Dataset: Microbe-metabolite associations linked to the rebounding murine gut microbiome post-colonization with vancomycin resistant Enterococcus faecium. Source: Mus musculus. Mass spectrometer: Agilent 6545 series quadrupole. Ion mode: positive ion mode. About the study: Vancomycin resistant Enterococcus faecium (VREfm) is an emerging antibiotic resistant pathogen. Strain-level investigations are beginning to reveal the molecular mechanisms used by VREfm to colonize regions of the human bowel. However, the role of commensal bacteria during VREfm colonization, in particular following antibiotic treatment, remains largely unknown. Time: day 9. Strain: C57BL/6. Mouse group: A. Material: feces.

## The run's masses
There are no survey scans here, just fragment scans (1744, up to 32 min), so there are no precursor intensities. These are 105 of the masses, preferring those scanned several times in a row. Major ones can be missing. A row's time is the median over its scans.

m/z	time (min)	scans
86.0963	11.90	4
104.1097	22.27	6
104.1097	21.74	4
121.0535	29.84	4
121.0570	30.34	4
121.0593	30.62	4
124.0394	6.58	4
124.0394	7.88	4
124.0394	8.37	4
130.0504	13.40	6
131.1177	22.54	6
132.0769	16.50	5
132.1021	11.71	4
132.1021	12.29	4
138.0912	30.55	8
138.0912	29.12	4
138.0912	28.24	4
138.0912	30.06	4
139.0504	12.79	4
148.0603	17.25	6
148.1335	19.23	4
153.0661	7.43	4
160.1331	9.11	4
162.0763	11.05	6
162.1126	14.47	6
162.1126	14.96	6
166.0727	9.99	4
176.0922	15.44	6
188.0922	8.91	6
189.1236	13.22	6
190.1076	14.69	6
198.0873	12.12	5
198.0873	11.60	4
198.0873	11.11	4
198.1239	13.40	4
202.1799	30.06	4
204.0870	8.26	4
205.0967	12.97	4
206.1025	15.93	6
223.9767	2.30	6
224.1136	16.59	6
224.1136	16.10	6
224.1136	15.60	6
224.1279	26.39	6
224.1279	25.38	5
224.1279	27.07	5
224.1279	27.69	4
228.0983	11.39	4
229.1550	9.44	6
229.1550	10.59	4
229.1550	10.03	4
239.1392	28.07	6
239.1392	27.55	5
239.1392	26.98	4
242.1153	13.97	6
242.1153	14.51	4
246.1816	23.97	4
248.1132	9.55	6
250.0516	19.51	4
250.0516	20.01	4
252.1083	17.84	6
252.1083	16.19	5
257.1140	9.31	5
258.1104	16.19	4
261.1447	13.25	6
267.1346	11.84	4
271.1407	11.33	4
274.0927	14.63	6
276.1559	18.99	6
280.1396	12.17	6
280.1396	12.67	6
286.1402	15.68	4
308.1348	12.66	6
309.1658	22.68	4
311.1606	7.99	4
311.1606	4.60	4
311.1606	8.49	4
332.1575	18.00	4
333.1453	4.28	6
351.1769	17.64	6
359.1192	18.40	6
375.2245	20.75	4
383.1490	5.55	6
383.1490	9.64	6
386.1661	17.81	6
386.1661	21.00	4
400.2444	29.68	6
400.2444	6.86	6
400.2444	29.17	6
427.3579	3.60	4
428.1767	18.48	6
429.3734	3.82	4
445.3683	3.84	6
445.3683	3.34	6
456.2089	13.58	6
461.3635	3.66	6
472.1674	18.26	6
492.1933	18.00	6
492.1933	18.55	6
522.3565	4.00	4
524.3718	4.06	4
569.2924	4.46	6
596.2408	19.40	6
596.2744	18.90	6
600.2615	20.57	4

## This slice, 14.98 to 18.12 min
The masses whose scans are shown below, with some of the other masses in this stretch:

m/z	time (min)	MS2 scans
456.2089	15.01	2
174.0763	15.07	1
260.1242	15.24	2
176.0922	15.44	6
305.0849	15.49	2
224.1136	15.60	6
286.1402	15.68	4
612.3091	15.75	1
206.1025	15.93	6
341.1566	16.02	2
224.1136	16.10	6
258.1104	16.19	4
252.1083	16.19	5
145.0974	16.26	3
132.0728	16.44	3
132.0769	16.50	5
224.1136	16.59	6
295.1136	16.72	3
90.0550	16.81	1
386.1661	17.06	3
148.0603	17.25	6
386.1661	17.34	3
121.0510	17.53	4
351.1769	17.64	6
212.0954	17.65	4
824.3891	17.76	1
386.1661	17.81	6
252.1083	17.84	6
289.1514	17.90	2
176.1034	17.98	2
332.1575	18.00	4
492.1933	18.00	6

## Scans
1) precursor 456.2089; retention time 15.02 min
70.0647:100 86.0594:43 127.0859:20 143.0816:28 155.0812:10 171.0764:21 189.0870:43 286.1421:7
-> C19H30N5O8+; most likely C19H29N5O8 as [M+H]+. No structure assigned. (p = 0.99).
Peak assignments:
  70.0647 C4H8N+
  86.0594 C4H8NO+
  127.0859 C6H11N2O+
  143.0816 C6H11N2O2+
  155.0812 C7H11N2O2+
  171.0764 C7H11N2O3+
  189.0870 C7H13N2O4+
  286.1421 C17H20NO3+

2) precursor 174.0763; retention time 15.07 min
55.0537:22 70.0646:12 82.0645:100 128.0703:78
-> C7H12NO4+; most likely C7H11NO4 as [M+H]+. No structure assigned. (p = 0.87). Likely class: Carboxylic acids and derivatives.
Peak assignments:
  55.0537 C4H7+
  70.0646 C4H8N+
  82.0645 C5H8N+ (loss of C2H4O4)
  128.0703 C6H10NO2+ (loss of CH2O2)

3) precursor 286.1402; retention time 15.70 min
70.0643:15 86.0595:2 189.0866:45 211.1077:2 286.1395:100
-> [M+H]+ of C12H19N3O5; probably O=C(O)CNC(=O)C1CC(O)CN1C(=O)C1CCCN1 or a near isomer. (p = 0.70). Likely class: Carboxylic acids and derivatives.
Peak assignments:
  70.0643 C4H8N+
  86.0595 C4H8NO+
  189.0866 C7H13N2O4+ (loss of C5H7NO)
  211.1077 C10H15N2O3+ (loss of C2H5NO2)
  286.1395 precursor

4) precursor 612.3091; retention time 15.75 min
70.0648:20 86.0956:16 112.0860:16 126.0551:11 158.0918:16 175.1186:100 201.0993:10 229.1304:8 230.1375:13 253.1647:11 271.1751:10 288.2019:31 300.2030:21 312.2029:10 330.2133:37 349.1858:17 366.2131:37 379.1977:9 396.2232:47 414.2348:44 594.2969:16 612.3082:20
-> Level 4: C31H39F2N7O4 | [M+H]+.
Peak assignments:
  70.0648 C4H8N+
  86.0956 C5H12N+
  112.0860 C5H10N3+
  158.0918 C6H12N3O2+
  175.1186 C6H15N4O2+
  201.0993 C4H14FN4O4+
  229.1304 C6H18FN4O4+
  253.1647 C12H21N4O2+
  271.1751 C12H23N4O3+
  288.2019 C12H26N5O3+
  330.2133 C14H28N5O4+
  349.1858 C17H25N4O4+
  366.2131 C17H28N5O4+
  379.1977 C24H25F2N2+
  396.2232 C24H28F2N3+
  414.2348 C24H30F2N3O+
  594.2969 C31H38F2N7O3+ (loss of H2O)
  612.3082 precursor

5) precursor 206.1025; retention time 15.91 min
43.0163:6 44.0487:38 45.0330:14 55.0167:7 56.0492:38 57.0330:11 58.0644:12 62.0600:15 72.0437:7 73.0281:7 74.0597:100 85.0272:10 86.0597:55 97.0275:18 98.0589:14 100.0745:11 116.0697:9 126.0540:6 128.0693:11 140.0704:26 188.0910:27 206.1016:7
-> The ion is C8H16NO5+. (p = 1.00).
Structure candidates for C8H17NO6 [M+H-H2O]+, most likely first:
  O=CC(NCCO)C(O)C(O)C(O)CO (in silico), p=0.11
  O=C(CNCCO)C(O)C(O)C(O)CO (in silico), p=0.04
  something else, p=0.85
Peak assignments:
  44.0487 C2H6N+
  45.0330 C2H5O+
  55.0167 C3H3O+
  56.0492 C3H6N+
  57.0330 C3H5O+
  58.0644 C3H8N+
  62.0600 C2H8NO+
  72.0437 C3H6NO+
  73.0281 C3H5O2+
  74.0597 C3H8NO+
  85.0272 C4H5O2+
  86.0597 C4H8NO+
  97.0275 C5H5O2+
  98.0589 C5H8NO+
  100.0745 C5H10NO+
  116.0697 C5H10NO2+ (loss of C3H6O3)
  126.0540 C6H8NO2+
  128.0693 C6H10NO2+ (loss of C2H6O3)
  140.0704 C7H10NO2+
  188.0910 C8H14NO4+ (loss of H2O)
  206.1016 precursor

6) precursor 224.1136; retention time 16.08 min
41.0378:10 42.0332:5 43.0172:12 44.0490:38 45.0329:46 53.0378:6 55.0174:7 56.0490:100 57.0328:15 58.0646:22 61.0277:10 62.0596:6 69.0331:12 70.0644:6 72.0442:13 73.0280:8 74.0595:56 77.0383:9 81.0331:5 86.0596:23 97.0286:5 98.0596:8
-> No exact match. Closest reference: Miglitol, OCCN1CC(O)C(O)C(O)C1CO ([M+H]+ 208.1179), shifted by +15.9949 (+O). So [M+H]+ of C8H17NO6. Treat the relationship as a lead only.
Peak assignments:
  41.0378 C3H5+
  42.0332 C2H4N+
  43.0172 C2H3O+
  44.0490 C2H6N+
  45.0329 C2H5O+
  53.0378 C4H5+
  55.0174 C3H3O+
  56.0490 C3H6N+
  57.0328 C3H5O+
  58.0646 C3H8N+
  61.0277 C2H5O2+
  69.0331 C4H5O+
  70.0644 C4H8N+
  72.0442 C3H6NO+
  73.0280 C3H5O2+
  74.0595 C3H8NO+
  81.0331 C5H5O+
  86.0596 C4H8NO+
  98.0596 C5H8NO+

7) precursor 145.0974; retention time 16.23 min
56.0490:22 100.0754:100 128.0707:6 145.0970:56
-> The ion is C6H13N2O2+. (p = 1.00).
Peak assignments:
  56.0490 C3H6N+ (loss of C3H7NO2)
  100.0754 C5H10NO+ (loss of CH3NO)
  128.0707 C6H10NO2+ (loss of NH3)
  145.0970 precursor

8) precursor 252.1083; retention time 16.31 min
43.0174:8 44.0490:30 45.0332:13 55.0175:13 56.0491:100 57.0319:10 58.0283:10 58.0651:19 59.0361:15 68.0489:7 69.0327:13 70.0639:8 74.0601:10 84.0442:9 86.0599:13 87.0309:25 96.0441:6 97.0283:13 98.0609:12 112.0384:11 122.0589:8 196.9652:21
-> C9H18NO7+; most likely C9H17NO7 as [M+H]+. No structure assigned. (p = 0.95).
Structure candidates for C9H17NO7 [M+H]+, most likely first:
  CC(OC(C(N)C=O)C(O)C(O)CO)C(=O)O, p=0.15
  CC(NC(C=O)C(O)C(O)C(O)CO)C(=O)O, p=0.10
  N-(1-deoxy-fructopyranos-1-yl)-alanine betaine, CC(NCC1(O)OCC(O)C(O)C1O)C(=O)O, p=0.04
  something else, p=0.71
Peak assignments:
  43.0174 C2H3O+
  44.0490 C2H6N+
  45.0332 C2H5O+
  55.0175 C3H3O+
  56.0491 C3H6N+
  58.0283 C2H4NO+
  58.0651 C3H8N+
  68.0489 C4H6N+
  69.0327 C4H5O+
  74.0601 C3H8NO+
  84.0442 C4H6NO+
  86.0599 C4H8NO+
  96.0441 C5H6NO+
  97.0283 C5H5O2+
  112.0384 C5H6NO2+
  122.0589 C7H8NO+

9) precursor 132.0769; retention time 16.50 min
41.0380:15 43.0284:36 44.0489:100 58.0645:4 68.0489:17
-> C4H10N3O2+; most likely C4H9N3O2 as [M+H]+. No structure assigned. (p = 0.99). Likely class: Carboxylic acids and derivatives.
Structure candidates for C4H9N3O2 [M+H]+, most likely first:
  Creatine, CN(CC(=O)O)C(=N)N, p=0.39
  something else, p=0.61
Peak assignments:
  41.0380 C3H5+ (loss of CH5N3O2)
  44.0489 C2H6N+ (loss of C2H4N2O2)
  58.0645 C3H8N+ (loss of CH2N2O2)

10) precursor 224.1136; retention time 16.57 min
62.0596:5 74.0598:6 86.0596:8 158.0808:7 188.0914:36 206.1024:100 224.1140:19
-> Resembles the [M+H]+ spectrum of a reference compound (O=CC(NCC(O)CO)C(O)C(O)C(O)CO, m/z 254.1234); the precursor differs by -CH2O. Likely C8H17NO6, observed as [M+H]+. Treat the relationship as a lead only.
Peak assignments:
  62.0596 C2H8NO+
  74.0598 C3H8NO+
  86.0596 C4H8NO+
  158.0808 C7H12NO3+
  188.0914 C8H14NO4+ (loss of 2 H2O)
  206.1024 C8H16NO5+ (loss of H2O)
  224.1140 precursor

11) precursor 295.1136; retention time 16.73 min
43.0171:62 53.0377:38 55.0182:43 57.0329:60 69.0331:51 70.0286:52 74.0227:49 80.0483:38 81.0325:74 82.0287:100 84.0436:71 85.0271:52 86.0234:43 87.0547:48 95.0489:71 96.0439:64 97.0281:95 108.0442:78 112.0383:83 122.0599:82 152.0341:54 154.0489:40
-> C10H19N2O8+; most likely C10H18N2O8 as [M+H]+. No structure assigned. (p = 0.98).
Peak assignments:
  43.0171 C2H3O+
  53.0377 C4H5+
  55.0182 C3H3O+
  57.0329 C3H5O+
  69.0331 C4H5O+
  70.0286 C3H4NO+
  74.0227 C2H4NO2+
  80.0483 C5H6N+
  81.0325 C5H5O+
  82.0287 C4H4NO+
  84.0436 C4H6NO+
  86.0234 C3H4NO2+
  87.0547 C3H7N2O+
  95.0489 C6H7O+
  96.0439 C5H6NO+
  97.0281 C5H5O2+
  108.0442 C6H6NO+
  112.0383 C5H6NO2+
  122.0599 C7H8NO+
  152.0341 C7H6NO3+
  154.0489 C7H8NO3+

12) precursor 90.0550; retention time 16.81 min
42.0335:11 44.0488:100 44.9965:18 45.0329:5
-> C3H8NO2+; most likely C3H7NO2 as [M+H]+. No structure assigned. (p = 0.99). Likely class: Carboxylic acids and derivatives.
Structure candidates for C3H7NO2 [M+H]+, most likely first:
  Alanine, CC(N)C(=O)O, p=0.48
  Sarcosine, CNCC(=O)O, p=0.10
  beta-Alanine, NCCC(=O)O, p=0.05
  something else, p=0.37
Peak assignments:
  42.0335 C2H4N+ (loss of CH4O2)
  44.0488 C2H6N+ (loss of CH2O2)
  44.9965 CHO2+ (loss of C2H7N)
  45.0329 C2H5O+ (loss of CH3NO)

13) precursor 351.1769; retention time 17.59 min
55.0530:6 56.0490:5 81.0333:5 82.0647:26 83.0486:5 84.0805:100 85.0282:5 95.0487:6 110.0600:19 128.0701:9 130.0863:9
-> C14H27N2O8+; most likely C14H26N2O8 as [M+H]+. No structure assigned. (p = 0.78).
Peak assignments:
  56.0490 C3H6N+
  81.0333 C5H5O+
  82.0647 C5H8N+
  83.0486 C5H7O+
  84.0805 C5H10N+
  85.0282 C4H5O2+
  95.0487 C6H7O+
  110.0600 C6H8NO+
  128.0701 C6H10NO2+
  130.0863 C6H12NO2+

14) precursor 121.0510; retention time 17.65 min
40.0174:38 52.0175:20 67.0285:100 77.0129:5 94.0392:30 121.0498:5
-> Neutral formula C5H4N4 ([M+H]+); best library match Purine, SMILES n1cncc2nc[nH]c12. Class: Organoheterocyclic compounds / Imidazopyrimidines.
Peak assignments:
  40.0174 C2H2N+ (loss of C3H3N3)
  52.0175 C3H2N+ (loss of C2H3N3)
  67.0285 C3H3N2+ (loss of C2H2N2)
  94.0392 C4H4N3+ (loss of HCN)
  121.0498 precursor

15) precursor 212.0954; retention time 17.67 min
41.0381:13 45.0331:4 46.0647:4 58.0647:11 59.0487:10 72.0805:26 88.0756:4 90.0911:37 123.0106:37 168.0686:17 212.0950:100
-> The ion is C7H18NO4S+. (p = 1.00). Likely class: Organic sulfonic acids and derivatives.
Peak assignments:
  41.0381 C3H5+
  45.0331 C2H5O+
  46.0647 C2H8N+
  58.0647 C3H8N+
  59.0487 C3H7O+
  72.0805 C4H10N+
  88.0756 C4H10NO+
  90.0911 C4H12NO+
  123.0106 C3H7O3S+ (loss of C4H11NO)
  168.0686 C5H14NO3S+ (loss of C2H4O)
  212.0950 precursor

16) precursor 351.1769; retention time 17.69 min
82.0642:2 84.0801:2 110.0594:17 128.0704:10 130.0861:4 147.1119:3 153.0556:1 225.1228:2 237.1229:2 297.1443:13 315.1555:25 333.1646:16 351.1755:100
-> C14H27N2O8+; most likely C14H26N2O8 as [M+H]+. No structure assigned. (p = 0.94). Likely class: Carboxylic acids and derivatives.
Peak assignments:
  82.0642 C5H8N+
  84.0801 C5H10N+
  110.0594 C6H8NO+
  128.0704 C6H10NO2+
  130.0861 C6H12NO2+
  147.1119 C6H15N2O2+
  225.1228 C11H17N2O3+
  237.1229 C12H17N2O3+
  297.1443 C14H21N2O5+ (loss of 3 H2O)
  315.1555 C14H23N2O6+ (loss of 2 H2O)
  333.1646 C14H25N2O7+ (loss of H2O)
  351.1755 precursor

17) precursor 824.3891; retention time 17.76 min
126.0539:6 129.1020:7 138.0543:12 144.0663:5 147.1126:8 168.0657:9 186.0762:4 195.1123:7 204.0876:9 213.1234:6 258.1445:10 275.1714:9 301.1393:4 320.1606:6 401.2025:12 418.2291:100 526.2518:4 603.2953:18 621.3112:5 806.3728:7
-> C33H58N7O17+; most likely C33H57N7O17 as [M+H]+. No structure assigned. (p = 0.98). Likely class: Saccharolipids.
Structure candidates for C33H57N7O17 [M+H]+, most likely first:
  (NAG)(NAM)-AqK, CC(=O)NC1C(OC2C(CO)OC(O)C(NC(C)=O)C2OC(C)C(=O)NC(C)C(=O)NC(CCC(=O)NC(CCCCN)C(=O)O)C(N)=O)OC(CO)C(O)C1O (in silico), p=0.10
  CC(=O)NC1C(O)OC(CO)C(OC2OC(CO)C(O)C(OC(C)C(=O)NC(C)C(=O)NC(CCC(=O)NC(CCCCN)C(=O)O)C(N)=O)C2NC(C)=O)C1O, p=0.06
  something else, p=0.84
Peak assignments:
  126.0539 C6H8NO2+
  129.1020 C6H13N2O+
  138.0543 C7H8NO2+
  147.1126 C6H15N2O2+
  168.0657 C8H10NO3+
  195.1123 C10H15N2O2+
  204.0876 C9H10N5O+
  213.1234 C10H17N2O3+
  275.1714 C11H23N4O4+
  401.2025 C17H29N4O7+
  418.2291 C17H32N5O7+
  806.3728 C33H56N7O16+ (loss of H2O)

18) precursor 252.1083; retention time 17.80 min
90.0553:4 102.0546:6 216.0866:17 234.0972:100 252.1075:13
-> C9H18NO7+; most likely C9H17NO7 as [M+H]+. No structure assigned. (p = 0.99). Likely class: Carboxylic acids and derivatives.
Structure candidates for C9H17NO7 [M+H]+, most likely first:
  N-(1-Deoxy-1-fructosyl)alanine, CC(NCC1(O)OC(CO)C(O)C1O)C(=O)O, p=0.11
  N-(1-deoxy-fructopyranos-1-yl)-alanine betaine, CC(NCC1(O)OCC(O)C(O)C1O)C(=O)O, p=0.11
  CC(NC(C=O)C(O)C(O)C(O)CO)C(=O)O, p=0.11
  CC(NCC(=O)C(O)C(O)C(O)CO)C(=O)O, p=0.04
  something else, p=0.63
Peak assignments:
  90.0553 C3H8NO2+
  102.0546 C4H8NO2+
  216.0866 C9H14NO5+ (loss of 2 H2O)
  234.0972 C9H16NO6+ (loss of H2O)
  252.1075 precursor

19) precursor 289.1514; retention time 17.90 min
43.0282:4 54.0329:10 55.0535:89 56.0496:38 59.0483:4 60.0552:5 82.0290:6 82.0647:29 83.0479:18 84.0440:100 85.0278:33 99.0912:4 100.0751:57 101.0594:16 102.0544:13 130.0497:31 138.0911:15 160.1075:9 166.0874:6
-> C11H21N4O5+; most likely C11H20N4O5 as [M+H]+. No structure assigned. (p = 0.98). Likely class: Carboxylic acids and derivatives.
Structure candidates for C11H20N4O5 [M+H]+, most likely first:
  N=C(N)NCCCCC(=O)NC(CCC(=O)O)C(=O)O (in silico), p=0.22
  something else, p=0.78
Peak assignments:
  54.0329 C3H4N+
  55.0535 C4H7+
  56.0496 C3H6N+
  59.0483 C3H7O+
  82.0290 C4H4NO+
  82.0647 C5H8N+
  84.0440 C4H6NO+
  85.0278 C4H5O2+
  99.0912 C5H11N2+
  100.0751 C5H10NO+
  101.0594 C5H9O2+
  102.0544 C4H8NO2+
  130.0497 C5H8NO3+
  138.0911 C8H12NO+
  160.1075 C6H14N3O2+

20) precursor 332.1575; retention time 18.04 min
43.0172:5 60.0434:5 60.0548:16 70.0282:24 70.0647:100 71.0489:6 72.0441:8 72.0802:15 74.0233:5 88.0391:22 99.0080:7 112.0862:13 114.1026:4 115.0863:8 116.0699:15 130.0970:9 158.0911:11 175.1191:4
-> C12H22N5O6+; most likely C12H21N5O6 as [M+H]+. No structure assigned. (p = 0.97).
Peak assignments:
  43.0172 C2H3O+
  60.0434 C2H6NO+
  70.0282 C3H4NO+
  70.0647 C4H8N+
  71.0489 C4H7O+
  72.0441 C3H6NO+
  72.0802 C4H10N+
  74.0233 C2H4NO2+
  88.0391 C3H6NO2+
  99.0080 C4H3O3+
  112.0862 C5H10N3+
  114.1026 C5H12N3+
  115.0863 C5H11N2O+
  116.0699 C5H10NO2+
  130.0970 C5H12N3O+
  158.0911 C6H12N3O2+
  175.1191 C6H15N4O2+

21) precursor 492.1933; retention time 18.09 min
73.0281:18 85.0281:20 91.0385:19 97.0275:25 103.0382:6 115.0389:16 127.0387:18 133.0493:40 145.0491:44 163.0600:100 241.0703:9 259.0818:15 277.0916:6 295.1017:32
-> C17H34NO15+; most likely C17H30O15 as [M+NH4]+. No structure assigned. (p = 0.99). Likely class: Organooxygen compounds.
Structure candidates for C17H30O15 [M+NH4]+, most likely first:
  OCC1OC(O)C(OC2OC(COC3OCC(O)C(O)C3O)C(O)C(O)C2O)C(O)C1O, p=0.08
  OCC1OC(OC2C(COC3OCC(O)C(O)C3O)OC(O)C(O)C2O)C(O)C(O)C1O, p=0.04
  something else, p=0.88
Peak assignments:
  73.0281 C3H5O2+
  85.0281 C4H5O2+
  91.0385 C3H7O3+
  97.0275 C5H5O2+
  103.0382 C4H7O3+
  115.0389 C5H7O3+
  127.0387 C6H7O3+
  133.0493 C5H9O4+
  145.0491 C6H9O4+
  163.0600 C6H11O5+
  241.0703 C11H13O6+
  295.1017 C11H19O9+

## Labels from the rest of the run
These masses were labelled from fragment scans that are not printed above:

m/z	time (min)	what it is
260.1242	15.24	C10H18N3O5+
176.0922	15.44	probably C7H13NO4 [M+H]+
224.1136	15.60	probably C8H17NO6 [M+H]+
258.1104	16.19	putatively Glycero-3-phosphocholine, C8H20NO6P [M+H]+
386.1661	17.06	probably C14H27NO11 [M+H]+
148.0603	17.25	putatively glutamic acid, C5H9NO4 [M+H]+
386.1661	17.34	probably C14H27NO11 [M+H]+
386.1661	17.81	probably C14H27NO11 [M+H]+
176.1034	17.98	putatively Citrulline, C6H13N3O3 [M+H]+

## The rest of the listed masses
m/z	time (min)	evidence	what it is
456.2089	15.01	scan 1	probably C19H29N5O8 [M+H]+
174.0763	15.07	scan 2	probably C7H11NO4 [M+H]+
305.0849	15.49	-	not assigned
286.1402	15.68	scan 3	likely O=C(O)CNC(=O)C1CC(O)CN1C(=O)C1CCCN1 or an isomer, C12H19N3O5 [M+H]+
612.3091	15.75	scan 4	probably C31H39F2N7O4 [M+H]+
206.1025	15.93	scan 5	C8H16NO5+
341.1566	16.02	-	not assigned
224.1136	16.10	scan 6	probably C8H17NO6 [M+H]+
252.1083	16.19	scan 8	probably C9H17NO7 [M+H]+
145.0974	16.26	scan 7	C6H13N2O2+
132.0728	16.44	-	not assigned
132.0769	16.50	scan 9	probably C4H9N3O2 [M+H]+
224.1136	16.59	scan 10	probably C8H17NO6 [M+H]+
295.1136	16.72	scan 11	probably C10H18N2O8 [M+H]+
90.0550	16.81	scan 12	probably C3H7NO2 [M+H]+
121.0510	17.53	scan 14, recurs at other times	putatively Purine, C5H4N4 [M+H]+ (perhaps background, or a peak's tail)
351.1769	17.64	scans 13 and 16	probably C14H26N2O8 [M+H]+
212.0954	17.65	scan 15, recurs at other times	C7H18NO4S+ (perhaps background, or a peak's tail)
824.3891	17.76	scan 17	probably C33H57N7O17 [M+H]+
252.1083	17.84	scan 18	probably C9H17NO7 [M+H]+
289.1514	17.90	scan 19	probably C11H20N4O5 [M+H]+
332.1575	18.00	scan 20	probably C12H21N5O6 [M+H]+
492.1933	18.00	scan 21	probably C17H30O15 [M+NH4]+